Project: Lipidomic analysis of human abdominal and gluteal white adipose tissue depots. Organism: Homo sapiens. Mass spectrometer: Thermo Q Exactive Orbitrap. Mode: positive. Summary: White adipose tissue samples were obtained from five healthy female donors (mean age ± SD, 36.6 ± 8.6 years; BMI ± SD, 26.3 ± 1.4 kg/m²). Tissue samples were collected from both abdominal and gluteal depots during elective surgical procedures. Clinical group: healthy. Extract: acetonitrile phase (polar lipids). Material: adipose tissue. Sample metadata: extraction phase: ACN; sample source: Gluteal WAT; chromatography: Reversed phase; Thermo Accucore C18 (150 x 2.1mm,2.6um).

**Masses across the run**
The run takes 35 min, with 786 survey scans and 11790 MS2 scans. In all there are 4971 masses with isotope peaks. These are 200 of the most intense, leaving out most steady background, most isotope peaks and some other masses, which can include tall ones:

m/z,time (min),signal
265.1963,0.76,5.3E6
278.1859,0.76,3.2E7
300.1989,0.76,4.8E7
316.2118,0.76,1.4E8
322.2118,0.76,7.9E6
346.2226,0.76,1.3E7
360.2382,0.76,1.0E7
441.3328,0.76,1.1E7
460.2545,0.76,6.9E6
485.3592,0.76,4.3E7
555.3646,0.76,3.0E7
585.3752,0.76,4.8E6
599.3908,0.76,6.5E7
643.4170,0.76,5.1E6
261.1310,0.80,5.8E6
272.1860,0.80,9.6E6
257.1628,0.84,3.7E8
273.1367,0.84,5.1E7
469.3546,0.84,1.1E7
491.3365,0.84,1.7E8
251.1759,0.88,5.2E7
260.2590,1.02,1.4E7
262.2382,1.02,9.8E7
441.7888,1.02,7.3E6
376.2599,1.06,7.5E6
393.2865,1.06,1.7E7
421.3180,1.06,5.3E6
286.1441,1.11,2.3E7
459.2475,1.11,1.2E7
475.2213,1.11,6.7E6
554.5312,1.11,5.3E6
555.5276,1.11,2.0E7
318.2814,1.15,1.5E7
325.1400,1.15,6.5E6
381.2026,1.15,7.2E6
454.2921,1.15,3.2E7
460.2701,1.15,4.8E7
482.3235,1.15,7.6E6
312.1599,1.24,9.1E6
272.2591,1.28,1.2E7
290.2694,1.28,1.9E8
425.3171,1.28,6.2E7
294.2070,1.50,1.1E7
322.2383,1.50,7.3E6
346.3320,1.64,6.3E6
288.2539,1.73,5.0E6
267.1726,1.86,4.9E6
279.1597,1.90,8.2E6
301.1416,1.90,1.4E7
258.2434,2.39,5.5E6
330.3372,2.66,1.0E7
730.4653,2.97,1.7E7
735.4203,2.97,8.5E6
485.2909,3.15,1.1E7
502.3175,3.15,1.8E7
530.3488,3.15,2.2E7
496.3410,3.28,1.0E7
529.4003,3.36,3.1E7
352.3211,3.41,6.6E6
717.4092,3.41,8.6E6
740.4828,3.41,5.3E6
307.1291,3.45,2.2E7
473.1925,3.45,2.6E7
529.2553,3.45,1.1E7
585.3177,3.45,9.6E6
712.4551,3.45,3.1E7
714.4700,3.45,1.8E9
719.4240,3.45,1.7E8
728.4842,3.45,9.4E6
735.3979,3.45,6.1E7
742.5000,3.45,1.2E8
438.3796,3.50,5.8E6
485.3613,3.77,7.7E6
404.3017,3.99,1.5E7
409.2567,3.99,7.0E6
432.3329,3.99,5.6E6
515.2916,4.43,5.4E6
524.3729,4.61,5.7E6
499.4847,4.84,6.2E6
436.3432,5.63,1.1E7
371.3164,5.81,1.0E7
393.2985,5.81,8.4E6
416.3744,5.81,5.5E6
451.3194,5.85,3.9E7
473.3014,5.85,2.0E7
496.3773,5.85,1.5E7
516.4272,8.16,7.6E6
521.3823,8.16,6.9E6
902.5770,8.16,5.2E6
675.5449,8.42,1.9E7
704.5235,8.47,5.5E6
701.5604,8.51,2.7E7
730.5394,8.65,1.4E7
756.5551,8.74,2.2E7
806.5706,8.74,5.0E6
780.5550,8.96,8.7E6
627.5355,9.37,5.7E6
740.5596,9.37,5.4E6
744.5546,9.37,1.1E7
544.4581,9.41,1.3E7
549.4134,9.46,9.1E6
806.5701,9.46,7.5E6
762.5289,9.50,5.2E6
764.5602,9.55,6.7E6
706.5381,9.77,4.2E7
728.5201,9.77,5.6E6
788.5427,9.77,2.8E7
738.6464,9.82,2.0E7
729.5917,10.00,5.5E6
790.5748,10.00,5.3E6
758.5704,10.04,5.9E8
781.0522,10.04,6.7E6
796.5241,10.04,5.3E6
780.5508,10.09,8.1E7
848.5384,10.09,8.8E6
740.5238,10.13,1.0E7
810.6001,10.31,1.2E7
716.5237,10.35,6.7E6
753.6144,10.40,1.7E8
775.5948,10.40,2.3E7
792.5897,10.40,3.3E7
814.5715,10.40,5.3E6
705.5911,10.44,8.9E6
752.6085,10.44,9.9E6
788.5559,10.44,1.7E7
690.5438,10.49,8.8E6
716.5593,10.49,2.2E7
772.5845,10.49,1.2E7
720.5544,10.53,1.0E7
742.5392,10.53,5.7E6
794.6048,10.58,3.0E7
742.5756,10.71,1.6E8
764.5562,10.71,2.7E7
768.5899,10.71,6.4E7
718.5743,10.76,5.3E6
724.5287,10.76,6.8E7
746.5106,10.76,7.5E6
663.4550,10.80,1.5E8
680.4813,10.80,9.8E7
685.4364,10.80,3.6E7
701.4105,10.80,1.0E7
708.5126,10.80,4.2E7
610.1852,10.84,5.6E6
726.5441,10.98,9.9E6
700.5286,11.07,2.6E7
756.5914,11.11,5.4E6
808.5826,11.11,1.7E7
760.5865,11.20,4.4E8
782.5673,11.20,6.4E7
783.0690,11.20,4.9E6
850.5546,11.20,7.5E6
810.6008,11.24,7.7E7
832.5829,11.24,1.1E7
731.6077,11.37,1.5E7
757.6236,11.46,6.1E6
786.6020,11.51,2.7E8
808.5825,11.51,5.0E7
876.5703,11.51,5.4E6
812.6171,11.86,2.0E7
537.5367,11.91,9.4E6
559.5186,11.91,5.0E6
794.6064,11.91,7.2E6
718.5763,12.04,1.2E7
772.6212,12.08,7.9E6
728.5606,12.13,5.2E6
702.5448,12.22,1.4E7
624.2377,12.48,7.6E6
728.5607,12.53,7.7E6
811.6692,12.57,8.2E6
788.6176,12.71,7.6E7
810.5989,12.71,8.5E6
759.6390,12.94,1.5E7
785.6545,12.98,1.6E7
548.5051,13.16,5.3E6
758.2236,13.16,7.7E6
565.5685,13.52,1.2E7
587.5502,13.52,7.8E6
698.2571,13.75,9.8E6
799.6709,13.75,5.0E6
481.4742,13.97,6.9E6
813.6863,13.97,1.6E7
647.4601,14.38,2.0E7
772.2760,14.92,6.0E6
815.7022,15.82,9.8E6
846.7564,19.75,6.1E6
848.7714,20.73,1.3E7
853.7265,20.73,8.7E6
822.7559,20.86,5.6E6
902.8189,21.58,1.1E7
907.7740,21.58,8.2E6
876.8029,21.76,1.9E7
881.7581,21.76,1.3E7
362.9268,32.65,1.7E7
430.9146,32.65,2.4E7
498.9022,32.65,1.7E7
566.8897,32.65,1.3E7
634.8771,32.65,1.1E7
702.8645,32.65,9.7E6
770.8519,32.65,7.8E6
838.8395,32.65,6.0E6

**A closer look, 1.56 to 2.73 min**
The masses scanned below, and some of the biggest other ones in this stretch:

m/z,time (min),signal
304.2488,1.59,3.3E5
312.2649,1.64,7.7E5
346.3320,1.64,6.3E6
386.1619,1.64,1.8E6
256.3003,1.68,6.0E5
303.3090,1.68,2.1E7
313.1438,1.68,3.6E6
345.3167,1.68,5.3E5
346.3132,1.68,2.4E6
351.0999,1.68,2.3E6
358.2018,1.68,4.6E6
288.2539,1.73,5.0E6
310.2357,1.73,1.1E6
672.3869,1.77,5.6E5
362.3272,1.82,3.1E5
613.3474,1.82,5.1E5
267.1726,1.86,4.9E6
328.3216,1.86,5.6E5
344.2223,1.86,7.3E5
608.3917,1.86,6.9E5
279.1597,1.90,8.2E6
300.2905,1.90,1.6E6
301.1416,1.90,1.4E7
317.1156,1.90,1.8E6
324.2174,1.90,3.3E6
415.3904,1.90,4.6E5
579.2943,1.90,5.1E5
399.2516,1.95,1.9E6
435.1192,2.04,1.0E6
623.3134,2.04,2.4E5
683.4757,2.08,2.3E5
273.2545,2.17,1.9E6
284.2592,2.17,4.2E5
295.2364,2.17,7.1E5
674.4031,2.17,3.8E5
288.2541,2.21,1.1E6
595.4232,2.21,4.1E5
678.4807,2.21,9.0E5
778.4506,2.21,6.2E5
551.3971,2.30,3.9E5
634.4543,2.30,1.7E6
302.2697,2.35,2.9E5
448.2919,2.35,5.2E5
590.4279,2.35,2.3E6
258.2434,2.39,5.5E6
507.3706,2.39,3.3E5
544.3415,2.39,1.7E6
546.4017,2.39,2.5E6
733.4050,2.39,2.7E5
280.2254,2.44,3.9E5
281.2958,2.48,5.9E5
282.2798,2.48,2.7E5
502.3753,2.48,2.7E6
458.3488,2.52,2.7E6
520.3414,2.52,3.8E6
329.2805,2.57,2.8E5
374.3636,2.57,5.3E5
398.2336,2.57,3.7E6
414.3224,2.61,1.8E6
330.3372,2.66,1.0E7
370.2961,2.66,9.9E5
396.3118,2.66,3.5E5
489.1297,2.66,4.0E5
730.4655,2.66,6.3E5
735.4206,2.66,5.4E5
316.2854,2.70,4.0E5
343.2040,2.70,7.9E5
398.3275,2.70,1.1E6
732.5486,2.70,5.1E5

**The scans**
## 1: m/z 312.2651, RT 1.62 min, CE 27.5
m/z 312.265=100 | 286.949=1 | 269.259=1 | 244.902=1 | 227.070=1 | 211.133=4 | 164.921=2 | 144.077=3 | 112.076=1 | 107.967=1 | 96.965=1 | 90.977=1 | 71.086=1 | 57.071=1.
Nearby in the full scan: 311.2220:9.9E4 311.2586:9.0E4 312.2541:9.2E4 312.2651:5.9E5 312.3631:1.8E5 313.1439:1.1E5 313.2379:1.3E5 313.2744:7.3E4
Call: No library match. No formula scored well. Mass differences fit HNCO to 269.259. By mass alone: 144.077 C5H10N3O2+, 112.076 C6H10NO+.

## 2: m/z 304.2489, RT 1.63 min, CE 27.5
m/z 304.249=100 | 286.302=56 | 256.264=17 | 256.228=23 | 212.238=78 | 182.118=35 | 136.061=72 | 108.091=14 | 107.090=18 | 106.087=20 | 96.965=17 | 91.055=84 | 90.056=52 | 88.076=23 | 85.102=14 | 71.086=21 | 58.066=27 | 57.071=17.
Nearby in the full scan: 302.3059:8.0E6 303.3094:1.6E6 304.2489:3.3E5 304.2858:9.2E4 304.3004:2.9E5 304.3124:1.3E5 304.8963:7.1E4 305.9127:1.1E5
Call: Best ion formula, uncertain: C16H34NO4+. Estimated probability 0.76. The spectrum may be mixed.
Fragment ions: 57.071 C4H9+; 58.066 C3H8N+; 71.086 C5H11+; 85.102 C6H13+; 88.076 C4H10NO+; 90.056 C3H8NO2+; 91.055 C7H7+; 106.087 C4H12NO2+; 136.061 C4H10NO4+; 212.238 C14H30N+ (loss of C2H4O4); 256.228 C15H30NO2+ (loss of CH4O2); 304.249 C16H34NO4+ precursor

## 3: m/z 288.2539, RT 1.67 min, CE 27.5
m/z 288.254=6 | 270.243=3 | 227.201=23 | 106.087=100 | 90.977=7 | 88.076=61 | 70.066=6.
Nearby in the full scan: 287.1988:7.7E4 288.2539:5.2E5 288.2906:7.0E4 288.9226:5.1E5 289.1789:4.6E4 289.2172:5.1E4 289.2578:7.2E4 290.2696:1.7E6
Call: C16H33NO3, seen as [M+H]+. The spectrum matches Lauryl diethanolamide, CCCCCCCCCCCC(=O)N(CCO)CCO (MSI level 2). Branching and double-bond position are not determined by this spectrum.
Fragment ions: 70.066 C4H8N+; 88.076 C4H10NO+; 106.087 C4H12NO2+; 227.201 C14H27O2+ (loss of C2H7NO); 270.243 C16H32NO2+ (loss of H2O); 288.254 C16H34NO3+ precursor

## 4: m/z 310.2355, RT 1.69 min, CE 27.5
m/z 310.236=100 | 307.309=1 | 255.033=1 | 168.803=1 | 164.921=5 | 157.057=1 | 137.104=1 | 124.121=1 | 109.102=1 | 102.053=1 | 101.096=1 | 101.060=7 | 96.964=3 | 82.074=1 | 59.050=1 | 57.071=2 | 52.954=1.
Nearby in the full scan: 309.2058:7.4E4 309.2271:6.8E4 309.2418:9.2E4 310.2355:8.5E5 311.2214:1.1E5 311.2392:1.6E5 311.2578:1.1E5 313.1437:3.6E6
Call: Comes out with scan 3, and together they fit one molecule, C16H33NO3, as [M+H]+ there and [M+Na]+ here. That would make the ion C16H33NNaO3+.

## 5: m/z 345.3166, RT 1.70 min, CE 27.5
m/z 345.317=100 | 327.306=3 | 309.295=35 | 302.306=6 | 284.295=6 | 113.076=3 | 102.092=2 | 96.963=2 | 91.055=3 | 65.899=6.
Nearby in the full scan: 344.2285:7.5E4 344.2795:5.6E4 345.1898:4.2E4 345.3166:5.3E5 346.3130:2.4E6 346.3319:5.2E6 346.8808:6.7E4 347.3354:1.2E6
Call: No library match. No formula scored well. Mass differences fit 2 H2O to 309.295. By mass alone: 91.055 C7H7+.

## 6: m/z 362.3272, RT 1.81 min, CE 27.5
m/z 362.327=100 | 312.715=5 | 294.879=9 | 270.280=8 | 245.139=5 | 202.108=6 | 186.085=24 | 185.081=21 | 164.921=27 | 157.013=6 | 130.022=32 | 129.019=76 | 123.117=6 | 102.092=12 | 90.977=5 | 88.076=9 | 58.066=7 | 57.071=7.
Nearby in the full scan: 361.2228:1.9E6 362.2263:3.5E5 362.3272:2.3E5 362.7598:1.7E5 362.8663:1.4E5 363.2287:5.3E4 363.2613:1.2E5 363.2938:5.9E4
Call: Best ion formula, uncertain: C20H44NO4+. The spectrum may be mixed.

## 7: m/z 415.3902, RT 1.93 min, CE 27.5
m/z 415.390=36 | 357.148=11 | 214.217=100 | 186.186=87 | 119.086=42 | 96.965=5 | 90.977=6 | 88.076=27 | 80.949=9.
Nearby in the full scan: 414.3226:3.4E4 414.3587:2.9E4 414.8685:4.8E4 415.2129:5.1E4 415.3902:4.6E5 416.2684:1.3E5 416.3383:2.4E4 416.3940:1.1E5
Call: Best ion formula, uncertain: C24H51N2O3+. Estimated probability 0.73.
Fragment ions: 88.076 C4H10NO+; 119.086 C9H11+; 186.186 C11H24NO+; 214.217 C13H28NO+; 415.390 C24H51N2O3+ precursor

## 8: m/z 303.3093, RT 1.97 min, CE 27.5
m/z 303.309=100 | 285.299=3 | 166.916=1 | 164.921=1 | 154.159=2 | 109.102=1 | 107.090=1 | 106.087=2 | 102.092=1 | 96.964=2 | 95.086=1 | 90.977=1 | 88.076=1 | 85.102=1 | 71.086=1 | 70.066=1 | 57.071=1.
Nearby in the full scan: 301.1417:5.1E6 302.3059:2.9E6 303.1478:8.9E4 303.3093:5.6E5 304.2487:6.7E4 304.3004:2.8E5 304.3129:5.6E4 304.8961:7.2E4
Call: Composition C18H40NO2+; not identified further. What was isolated is the M+1 isotope of that ion. Estimated probability 0.97.

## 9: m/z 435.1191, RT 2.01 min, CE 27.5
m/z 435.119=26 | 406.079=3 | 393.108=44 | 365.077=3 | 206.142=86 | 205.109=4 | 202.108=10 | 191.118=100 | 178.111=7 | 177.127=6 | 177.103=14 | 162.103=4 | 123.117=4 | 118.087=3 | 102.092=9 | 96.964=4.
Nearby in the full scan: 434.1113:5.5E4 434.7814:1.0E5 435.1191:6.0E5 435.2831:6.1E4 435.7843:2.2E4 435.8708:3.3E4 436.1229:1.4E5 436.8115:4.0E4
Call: Likely CCN(CC)c1ccc(N=Nc2c(Cl)cc([N+](=O)[O-])cc2[N+](=O)[O-])c(NC(C)=O)c1 (C18H19ClN6O5, [M+H]+). Estimated probability 0.75. Class: Benzene and substituted derivatives.
Candidates for C18H19ClN6O5 [M+H]+, with the chance of each: 75% CCN(CC)c1ccc(N=Nc2c(Cl)cc([N+](=O)[O-])cc2[N+](=O)[O-])c(NC(C)=O)c1; 25% none of these
Fragment ions: 102.092 C5H12NO+; 162.103 C9H12N3+; 177.103 C10H13N2O+; 191.118 C11H15N2O+; 202.108 C9H16NO4+; 206.142 C12H18N2O+•; 393.108 C16H18ClN6O4+ (loss of C2H2O); 435.119 C18H20ClN6O5+ precursor

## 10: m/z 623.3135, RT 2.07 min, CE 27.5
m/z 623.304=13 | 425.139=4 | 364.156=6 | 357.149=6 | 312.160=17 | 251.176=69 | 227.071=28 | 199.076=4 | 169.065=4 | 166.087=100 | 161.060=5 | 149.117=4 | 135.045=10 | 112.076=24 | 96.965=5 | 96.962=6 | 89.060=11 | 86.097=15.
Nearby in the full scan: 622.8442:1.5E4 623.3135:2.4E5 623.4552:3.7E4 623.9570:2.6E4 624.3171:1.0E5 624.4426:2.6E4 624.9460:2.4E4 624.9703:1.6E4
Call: Likely O=C(C1C(C=CC=Cc2ccc3c(c2)OCO3)C(C=CC=Cc2ccc3c(c2)OCO3)C1C(=O)N1CCCCC1)N1CCCCC1 (C38H42N2O6, [M+H]+). Estimated probability 0.72. Class: Benzodioxoles.
Candidates for C38H42N2O6 [M+H]+, with the chance of each: 72% O=C(C1C(C=CC=Cc2ccc3c(c2)OCO3)C(C=CC=Cc2ccc3c(c2)OCO3)C1C(=O)N1CCCCC1)N1CCCCC1; 28% none of these
Fragment ions: 86.097 C5H12N+ (*N1CCCCC1); 112.076 C6H10NO+ (*C(=O)N1CCCCC1); 135.045 C8H7O2+; 149.117 C7H17O3+; 161.060 C10H9O2+; 166.087 C9H12NO2+; 169.065 C12H9O+; 199.076 C13H11O2+; 227.071 C14H11O3+; 251.176 C14H23N2O2+; 312.160 C19H22NO3+; 357.149 C24H21O3+; 364.156 C22H22NO4+; 425.139 C27H21O5+

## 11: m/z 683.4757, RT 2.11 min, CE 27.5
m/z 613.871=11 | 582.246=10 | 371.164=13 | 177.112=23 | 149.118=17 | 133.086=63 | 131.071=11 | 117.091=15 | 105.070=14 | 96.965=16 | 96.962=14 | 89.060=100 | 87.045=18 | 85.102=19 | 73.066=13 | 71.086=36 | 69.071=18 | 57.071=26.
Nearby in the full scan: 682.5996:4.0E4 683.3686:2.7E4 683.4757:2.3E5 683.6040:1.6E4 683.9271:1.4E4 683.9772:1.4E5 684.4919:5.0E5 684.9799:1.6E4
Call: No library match. Formula candidates: C38H67O10+, score 0.40. By mass alone: 149.118 C7H17O3+, 133.086 C6H13O3+, 131.071 C6H11O3+, 117.091 C6H13O2+, 105.070 C8H9+, 89.060 C4H9O2+, 87.045 C4H7O2+, 85.102 C6H13+, 73.066 C4H9O+, 71.086 C5H11+.

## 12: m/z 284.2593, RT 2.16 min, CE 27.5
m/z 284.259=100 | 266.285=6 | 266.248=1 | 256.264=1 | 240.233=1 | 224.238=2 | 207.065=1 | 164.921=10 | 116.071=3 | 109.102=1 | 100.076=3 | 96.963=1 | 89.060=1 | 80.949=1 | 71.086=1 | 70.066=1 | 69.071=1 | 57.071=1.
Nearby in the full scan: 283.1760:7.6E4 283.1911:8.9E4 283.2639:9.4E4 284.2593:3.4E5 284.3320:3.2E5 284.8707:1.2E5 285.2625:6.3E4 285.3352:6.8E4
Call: Best ion formula, uncertain: C17H34NO2+. The spectrum may be mixed.

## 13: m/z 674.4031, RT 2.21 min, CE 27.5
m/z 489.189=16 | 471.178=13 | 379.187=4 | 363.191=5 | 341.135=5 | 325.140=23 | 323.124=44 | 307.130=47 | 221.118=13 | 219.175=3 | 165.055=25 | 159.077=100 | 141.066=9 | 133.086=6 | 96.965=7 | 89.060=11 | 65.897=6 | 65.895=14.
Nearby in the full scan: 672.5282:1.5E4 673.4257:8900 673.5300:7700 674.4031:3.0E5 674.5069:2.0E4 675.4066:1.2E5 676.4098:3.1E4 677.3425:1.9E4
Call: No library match. Formula candidates: C36H56N3O9+, score 0.42. By mass alone: 159.077 C6H11N2O3+, 141.066 C6H9N2O2+, 133.086 C6H13O3+, 89.060 C4H9O2+.

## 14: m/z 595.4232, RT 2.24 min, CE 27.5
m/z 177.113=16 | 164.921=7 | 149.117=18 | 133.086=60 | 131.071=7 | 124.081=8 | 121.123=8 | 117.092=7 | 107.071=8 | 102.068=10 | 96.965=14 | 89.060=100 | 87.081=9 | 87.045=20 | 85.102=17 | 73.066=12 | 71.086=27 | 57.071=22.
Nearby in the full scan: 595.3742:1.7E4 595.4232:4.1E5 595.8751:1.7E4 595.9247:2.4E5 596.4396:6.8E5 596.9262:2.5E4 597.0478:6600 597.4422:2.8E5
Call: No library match. Formula candidates: C34H59O8+, score 0.22. By mass alone: 149.117 C7H17O3+, 133.086 C6H13O3+, 131.071 C6H11O3+, 117.092 C6H13O2+, 107.071 C4H11O3+, 89.060 C4H9O2+, 87.081 C5H11O+, 87.045 C4H7O2+, 85.102 C6H13+, 73.066 C4H9O+.

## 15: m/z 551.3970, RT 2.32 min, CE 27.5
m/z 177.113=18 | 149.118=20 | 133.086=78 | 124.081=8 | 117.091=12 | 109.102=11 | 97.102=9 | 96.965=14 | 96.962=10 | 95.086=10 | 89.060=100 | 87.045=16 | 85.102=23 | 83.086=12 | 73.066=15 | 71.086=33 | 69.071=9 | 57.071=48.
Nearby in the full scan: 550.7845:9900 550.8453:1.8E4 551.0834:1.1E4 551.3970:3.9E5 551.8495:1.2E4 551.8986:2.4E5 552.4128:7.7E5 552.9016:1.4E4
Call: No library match. No formula scored well. By mass alone: 149.118 C7H17O3+, 133.086 C6H13O3+, 117.091 C6H13O2+, 109.102 C8H13+, 97.102 C7H13+, 95.086 C7H11+, 89.060 C4H9O2+, 87.045 C4H7O2+, 85.102 C6H13+, 83.086 C6H11+, 73.066 C4H9O+.

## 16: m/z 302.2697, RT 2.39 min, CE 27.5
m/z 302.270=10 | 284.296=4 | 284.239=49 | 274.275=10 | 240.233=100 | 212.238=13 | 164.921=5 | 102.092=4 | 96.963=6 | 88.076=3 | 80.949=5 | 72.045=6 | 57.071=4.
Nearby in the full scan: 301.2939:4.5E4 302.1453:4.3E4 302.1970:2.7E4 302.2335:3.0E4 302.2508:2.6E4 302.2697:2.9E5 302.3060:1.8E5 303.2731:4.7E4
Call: Likely formula C17H35NO3 ([M+H]+, ion C17H36NO3+). Estimated probability 0.81. The spectrum may be mixed.
Fragment ions: 72.045 C3H6NO+; 102.092 C5H12NO+; 212.238 C14H30N+ (loss of C3H6O3); 240.233 C15H30NO+ (loss of C2H6O2); 274.275 C16H36NO2+ (loss of CO); 302.270 C17H36NO3+ precursor

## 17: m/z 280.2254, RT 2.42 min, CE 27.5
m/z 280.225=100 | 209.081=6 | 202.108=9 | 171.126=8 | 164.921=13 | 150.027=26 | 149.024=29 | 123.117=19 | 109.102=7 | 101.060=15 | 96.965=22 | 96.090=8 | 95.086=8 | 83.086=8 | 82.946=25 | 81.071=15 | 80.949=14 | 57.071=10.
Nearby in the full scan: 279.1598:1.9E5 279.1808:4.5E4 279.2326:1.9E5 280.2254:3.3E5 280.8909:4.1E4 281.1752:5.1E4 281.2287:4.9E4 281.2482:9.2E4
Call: Composition C15H31NNaO2+; not identified further. Another ion of the same compound would help confirm this.

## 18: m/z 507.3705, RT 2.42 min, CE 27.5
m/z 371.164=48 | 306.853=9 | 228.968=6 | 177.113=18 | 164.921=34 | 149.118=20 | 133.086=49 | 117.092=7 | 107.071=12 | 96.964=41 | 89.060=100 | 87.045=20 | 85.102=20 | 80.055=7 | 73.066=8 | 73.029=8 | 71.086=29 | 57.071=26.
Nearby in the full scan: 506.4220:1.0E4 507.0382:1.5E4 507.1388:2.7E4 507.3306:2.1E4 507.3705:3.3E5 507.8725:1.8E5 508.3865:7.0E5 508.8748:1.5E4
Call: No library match. No formula scored well. By mass alone: 149.118 C7H17O3+, 133.086 C6H13O3+, 117.092 C6H13O2+, 107.071 C4H11O3+, 89.060 C4H9O2+, 87.045 C4H7O2+, 85.102 C6H13+, 73.066 C4H9O+.

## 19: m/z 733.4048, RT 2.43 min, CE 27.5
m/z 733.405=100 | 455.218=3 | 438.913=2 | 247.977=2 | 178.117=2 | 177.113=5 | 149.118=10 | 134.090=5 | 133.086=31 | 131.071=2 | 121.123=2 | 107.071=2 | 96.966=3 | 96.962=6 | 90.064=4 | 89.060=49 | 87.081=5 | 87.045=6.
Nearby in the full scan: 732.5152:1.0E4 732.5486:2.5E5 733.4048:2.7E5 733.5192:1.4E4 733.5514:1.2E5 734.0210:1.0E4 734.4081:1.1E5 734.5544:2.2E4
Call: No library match. No formula scored well. By mass alone: 149.118 C7H17O3+, 133.086 C6H13O3+, 89.060 C4H9O2+, 87.081 C5H11O+, 87.045 C4H7O2+.

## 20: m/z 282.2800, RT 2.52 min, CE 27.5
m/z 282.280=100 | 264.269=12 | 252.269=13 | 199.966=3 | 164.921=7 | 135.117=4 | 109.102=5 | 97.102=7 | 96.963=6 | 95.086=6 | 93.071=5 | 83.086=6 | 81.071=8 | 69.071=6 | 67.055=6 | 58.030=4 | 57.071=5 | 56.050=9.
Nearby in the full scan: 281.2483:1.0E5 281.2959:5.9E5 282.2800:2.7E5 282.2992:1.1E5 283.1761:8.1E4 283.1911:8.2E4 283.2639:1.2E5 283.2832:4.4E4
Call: [M+H-H2O]+ of C18H37NO2; a weak lead is 3-aminooctadec-4-ene-1,2-diol, CCCCCCCCCCCCCC=CC(N)C(O)CO or something close to it. Estimated probability 0.51.
Fragment ions: 56.050 C3H6N+; 57.071 C4H9+; 58.030 C2H4NO+; 67.055 C5H7+; 69.071 C5H9+; 81.071 C6H9+; 83.086 C6H11+; 93.071 C7H9+; 95.086 C7H11+; 97.102 C7H13+; 109.102 C8H13+; 135.117 C10H15+; 252.269 C17H34N+ (loss of CH2O); 264.269 C18H34N+ (loss of H2O); 282.280 C18H36NO+ precursor

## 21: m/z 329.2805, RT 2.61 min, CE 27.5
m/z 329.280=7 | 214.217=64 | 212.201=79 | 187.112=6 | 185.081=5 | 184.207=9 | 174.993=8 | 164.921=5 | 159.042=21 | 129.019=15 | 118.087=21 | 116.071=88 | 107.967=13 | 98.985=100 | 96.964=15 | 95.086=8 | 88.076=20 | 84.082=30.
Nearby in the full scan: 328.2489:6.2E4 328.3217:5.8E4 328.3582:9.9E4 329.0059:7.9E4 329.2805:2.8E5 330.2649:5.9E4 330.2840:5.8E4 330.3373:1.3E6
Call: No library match. No formula scored well. By mass alone: 129.019 C5H5O4+, 118.087 C5H12NO2+, 116.071 C5H10NO2+, 95.086 C7H11+, 88.076 C4H10NO+, 84.082 C5H10N+.

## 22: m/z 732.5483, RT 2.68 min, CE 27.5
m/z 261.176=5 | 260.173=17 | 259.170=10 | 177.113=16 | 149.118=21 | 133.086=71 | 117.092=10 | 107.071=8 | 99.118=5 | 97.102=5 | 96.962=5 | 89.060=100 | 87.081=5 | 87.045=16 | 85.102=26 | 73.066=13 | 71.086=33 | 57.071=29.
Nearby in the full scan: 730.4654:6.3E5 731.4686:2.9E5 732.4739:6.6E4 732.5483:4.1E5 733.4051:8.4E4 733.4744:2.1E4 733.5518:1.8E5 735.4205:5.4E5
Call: Likely formula C36H74O13 ([M+NH4]+, ion C36H78NO13+). Estimated probability 0.89. Class: Organooxygen compounds.
Candidates for C36H74O13 [M+NH4]+, with the chance of each: 46% CCCCCCCCCCCCOCCOCCOCCOCCOCCOCCOCCOCCOCCOCCOCCOCCO; 54% none of these
Fragment ions: 57.071 C4H9+; 71.086 C5H11+; 73.066 C4H9O+; 85.102 C6H13+; 87.045 C4H7O2+; 87.081 C5H11O+; 89.060 C4H9O2+; 97.102 C7H13+; 99.118 C7H15+; 107.071 C4H11O3+; 117.092 C6H13O2+; 133.086 C6H13O3+; 149.118 C7H17O3+; 177.113 C8H17O4+; 259.170 C17H23O2+

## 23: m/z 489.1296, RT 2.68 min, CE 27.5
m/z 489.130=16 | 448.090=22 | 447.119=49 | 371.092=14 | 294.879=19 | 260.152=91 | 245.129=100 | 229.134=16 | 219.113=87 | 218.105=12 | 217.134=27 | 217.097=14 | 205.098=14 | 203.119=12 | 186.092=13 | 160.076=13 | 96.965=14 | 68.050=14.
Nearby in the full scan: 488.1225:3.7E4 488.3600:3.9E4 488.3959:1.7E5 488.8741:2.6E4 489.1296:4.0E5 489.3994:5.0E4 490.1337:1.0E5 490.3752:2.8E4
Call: Likely C=CCN(CC=C)c1cc(NC(C)=O)c(N=Nc2c(Cl)cc([N+](=O)[O-])cc2[N+](=O)[O-])cc1OC (C21H21ClN6O6, [M+H]+). Estimated probability 0.71. Class: Benzene and substituted derivatives.
Candidates for C21H21ClN6O6 [M+H]+, with the chance of each: 71% C=CCN(CC=C)c1cc(NC(C)=O)c(N=Nc2c(Cl)cc([N+](=O)[O-])cc2[N+](=O)[O-])cc1OC; 29% none of these
Fragment ions: 68.050 C4H6N+; 160.076 C10H10NO+; 186.092 C12H12NO+; 203.119 C12H15N2O+; 217.134 C13H17N2O+; 229.134 C14H17N2O+; 371.092 C18H16ClN4O3+; 447.119 C19H20ClN6O5+ (loss of C2H2O); 448.090 C18H17ClN6O6+•; 489.130 C21H22ClN6O6+ precursor

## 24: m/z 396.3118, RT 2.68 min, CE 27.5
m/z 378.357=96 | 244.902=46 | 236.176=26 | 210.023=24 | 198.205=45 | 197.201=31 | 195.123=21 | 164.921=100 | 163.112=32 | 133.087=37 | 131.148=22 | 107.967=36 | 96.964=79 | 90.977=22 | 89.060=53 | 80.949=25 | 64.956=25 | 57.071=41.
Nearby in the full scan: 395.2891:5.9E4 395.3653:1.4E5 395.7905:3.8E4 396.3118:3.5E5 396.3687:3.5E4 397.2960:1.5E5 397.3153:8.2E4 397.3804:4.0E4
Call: Best ion formula, uncertain: C23H42NO4+. Another ion of the same compound would help confirm this. Some main peaks are unassigned, so the spectrum may be mixed.

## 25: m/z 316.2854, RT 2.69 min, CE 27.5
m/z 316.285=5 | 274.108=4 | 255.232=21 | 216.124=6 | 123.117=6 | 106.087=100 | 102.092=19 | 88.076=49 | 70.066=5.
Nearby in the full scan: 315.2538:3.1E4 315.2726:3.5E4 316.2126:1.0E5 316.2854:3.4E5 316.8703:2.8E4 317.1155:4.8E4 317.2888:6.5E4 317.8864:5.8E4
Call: Likely N,N-bis(2-hydroxyethyl)tetradecanamide, CCCCCCCCCCCCCC(=O)N(CCO)CCO or a close isomer (C18H37NO3, [M+H]+). Estimated probability 0.72.
Fragment ions: 70.066 C4H8N+; 88.076 C4H10NO+; 102.092 C5H12NO+; 106.087 C4H12NO2+; 123.117 C9H15+; 255.232 C16H31O2+ (loss of C2H7NO); 316.285 C18H38NO3+ precursor

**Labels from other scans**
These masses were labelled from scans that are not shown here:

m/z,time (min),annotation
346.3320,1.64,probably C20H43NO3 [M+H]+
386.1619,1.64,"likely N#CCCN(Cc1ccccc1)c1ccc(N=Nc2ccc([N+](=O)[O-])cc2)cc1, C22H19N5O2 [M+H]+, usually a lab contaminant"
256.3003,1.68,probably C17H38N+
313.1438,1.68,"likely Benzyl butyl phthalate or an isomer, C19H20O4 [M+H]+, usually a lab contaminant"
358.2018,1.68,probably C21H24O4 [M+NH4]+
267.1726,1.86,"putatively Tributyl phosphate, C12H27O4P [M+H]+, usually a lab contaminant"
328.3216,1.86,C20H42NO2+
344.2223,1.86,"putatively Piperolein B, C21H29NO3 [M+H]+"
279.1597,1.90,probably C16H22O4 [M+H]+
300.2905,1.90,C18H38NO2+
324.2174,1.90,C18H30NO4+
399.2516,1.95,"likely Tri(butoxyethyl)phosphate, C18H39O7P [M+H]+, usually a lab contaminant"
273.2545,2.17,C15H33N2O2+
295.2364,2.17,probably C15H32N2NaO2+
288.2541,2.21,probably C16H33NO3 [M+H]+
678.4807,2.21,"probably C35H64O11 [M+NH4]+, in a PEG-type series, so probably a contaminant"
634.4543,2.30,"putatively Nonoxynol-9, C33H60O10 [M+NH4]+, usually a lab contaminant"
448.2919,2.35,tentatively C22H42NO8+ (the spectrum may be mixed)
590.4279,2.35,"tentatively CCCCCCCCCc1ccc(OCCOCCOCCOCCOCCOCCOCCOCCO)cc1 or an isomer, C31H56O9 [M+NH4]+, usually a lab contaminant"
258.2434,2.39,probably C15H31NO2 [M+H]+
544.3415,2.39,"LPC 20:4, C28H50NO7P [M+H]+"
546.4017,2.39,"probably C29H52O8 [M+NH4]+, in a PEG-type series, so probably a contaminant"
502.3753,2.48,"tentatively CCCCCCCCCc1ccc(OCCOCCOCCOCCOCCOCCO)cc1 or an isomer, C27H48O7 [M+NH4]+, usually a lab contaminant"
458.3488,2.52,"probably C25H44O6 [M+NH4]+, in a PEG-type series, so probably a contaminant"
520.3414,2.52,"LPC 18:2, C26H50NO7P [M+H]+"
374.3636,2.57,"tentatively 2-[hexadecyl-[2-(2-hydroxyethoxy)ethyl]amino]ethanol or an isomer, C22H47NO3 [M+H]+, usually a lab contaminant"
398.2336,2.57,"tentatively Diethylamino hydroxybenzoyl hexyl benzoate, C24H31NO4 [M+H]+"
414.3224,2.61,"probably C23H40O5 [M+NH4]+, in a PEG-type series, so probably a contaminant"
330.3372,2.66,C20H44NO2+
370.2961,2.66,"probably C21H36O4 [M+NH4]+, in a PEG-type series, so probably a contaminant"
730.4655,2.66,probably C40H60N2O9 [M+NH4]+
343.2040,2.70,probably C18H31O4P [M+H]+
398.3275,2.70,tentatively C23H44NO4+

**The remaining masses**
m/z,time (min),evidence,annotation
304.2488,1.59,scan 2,tentatively C16H34NO4+ (the spectrum may be mixed)
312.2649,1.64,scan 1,unlabelled
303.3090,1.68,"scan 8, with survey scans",probably an isotope peak of 302.3053
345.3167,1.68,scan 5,unlabelled
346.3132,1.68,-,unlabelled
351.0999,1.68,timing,"probably [M+K]+ of the molecule that gives 313.1438 (likely Benzyl butyl phthalate or an isomer), usually a lab contaminant"
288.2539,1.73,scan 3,"putatively Lauryl diethanolamide or an isomer, C16H33NO3 [M+H]+, usually a lab contaminant"
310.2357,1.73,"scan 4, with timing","probably [M+Na]+ of the molecule that gives 288.2539 (putatively Lauryl diethanolamide or an isomer), usually a lab contaminant"
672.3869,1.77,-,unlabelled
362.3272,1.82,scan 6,tentatively C20H44NO4+ (the spectrum may be mixed)
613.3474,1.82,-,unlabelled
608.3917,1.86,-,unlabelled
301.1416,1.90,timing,probably [M+Na]+ of the molecule that gives 279.1597 (C16H22O4)
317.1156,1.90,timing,probably [M+K]+ of the molecule that gives 279.1597 (C16H22O4)
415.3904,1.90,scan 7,tentatively C24H51N2O3+
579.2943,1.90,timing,probably [2M+Na]+ of the molecule that gives 279.1597 (C16H22O4)
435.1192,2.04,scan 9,"likely CCN(CC)c1ccc(N=Nc2c(Cl)cc([N+](=O)[O-])cc2[N+](=O)[O-])c(NC(C)=O)c1, C18H19ClN6O5 [M+H]+, usually a lab contaminant"
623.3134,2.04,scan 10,"likely O=C(C1C(C=CC=Cc2ccc3c(c2)OCO3)C(C=CC=Cc2ccc3c(c2)OCO3)C1C(=O)N1CCCCC1)N1CCCCC1, C38H42N2O6 [M+H]+"
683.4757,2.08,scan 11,unlabelled
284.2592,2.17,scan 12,tentatively C17H34NO2+ (the spectrum may be mixed)
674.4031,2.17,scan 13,unlabelled
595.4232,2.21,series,"likely a PEG-type polymer or detergent, one of a series with steps of C2H4O"
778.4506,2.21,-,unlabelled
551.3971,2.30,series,"likely a PEG-type polymer or detergent, one of a series with steps of C2H4O"
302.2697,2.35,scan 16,probably C17H35NO3 [M+H]+ (the spectrum may be mixed)
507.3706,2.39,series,"likely a PEG-type polymer or detergent, one of a series with steps of C2H4O"
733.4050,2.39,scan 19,unlabelled
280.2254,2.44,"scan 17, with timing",probably [M+Na]+ of the molecule that gives 258.2434 (C15H31NO2)
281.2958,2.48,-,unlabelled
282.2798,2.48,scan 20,"tentatively 3-aminooctadec-4-ene-1,2-diol or an isomer, C18H37NO2 [M+H-H2O]+"
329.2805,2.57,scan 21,unlabelled
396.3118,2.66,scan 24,tentatively C23H42NO4+ (the spectrum may be mixed)
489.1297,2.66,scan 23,"likely C=CCN(CC=C)c1cc(NC(C)=O)c(N=Nc2c(Cl)cc([N+](=O)[O-])cc2[N+](=O)[O-])cc1OC, C21H21ClN6O6 [M+H]+, usually a lab contaminant"
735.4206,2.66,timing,probably [M+Na]+ of the molecule that gives 730.4655 (C40H60N2O9)
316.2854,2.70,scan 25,"likely N,N-bis(2-hydroxyethyl)tetradecanamide or an isomer, C18H37NO3 [M+H]+, usually a lab contaminant"
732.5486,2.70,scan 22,"probably C36H74O13 [M+NH4]+, in a PEG-type series, so probably a contaminant"

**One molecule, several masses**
- At 1.68 min, 2 masses probably come from one molecule, likely Benzyl butyl phthalate or an isomer (C19H20O4), usually a lab contaminant: 313.1438 [M+H]+ and 351.0999 [M+K]+.
- At 1.73 min, 2 masses probably come from one molecule, putatively Lauryl diethanolamide or an isomer (C16H33NO3), usually a lab contaminant: 288.2539 [M+H]+ and 310.2357 [M+Na]+.
- At 1.90 min, 4 masses probably come from one molecule, C16H22O4: 279.1597 [M+H]+, 301.1416 [M+Na]+, 317.1156 [M+K]+ and 579.2943 [2M+Na]+.
- At 2.39 min, 2 masses probably come from one molecule, C15H31NO2: 258.2434 [M+H]+ and 280.2254 [M+Na]+.
- At 2.66 min, 2 masses probably come from one molecule, C40H60N2O9: 730.4655 [M+NH4]+ and 735.4206 [M+Na]+.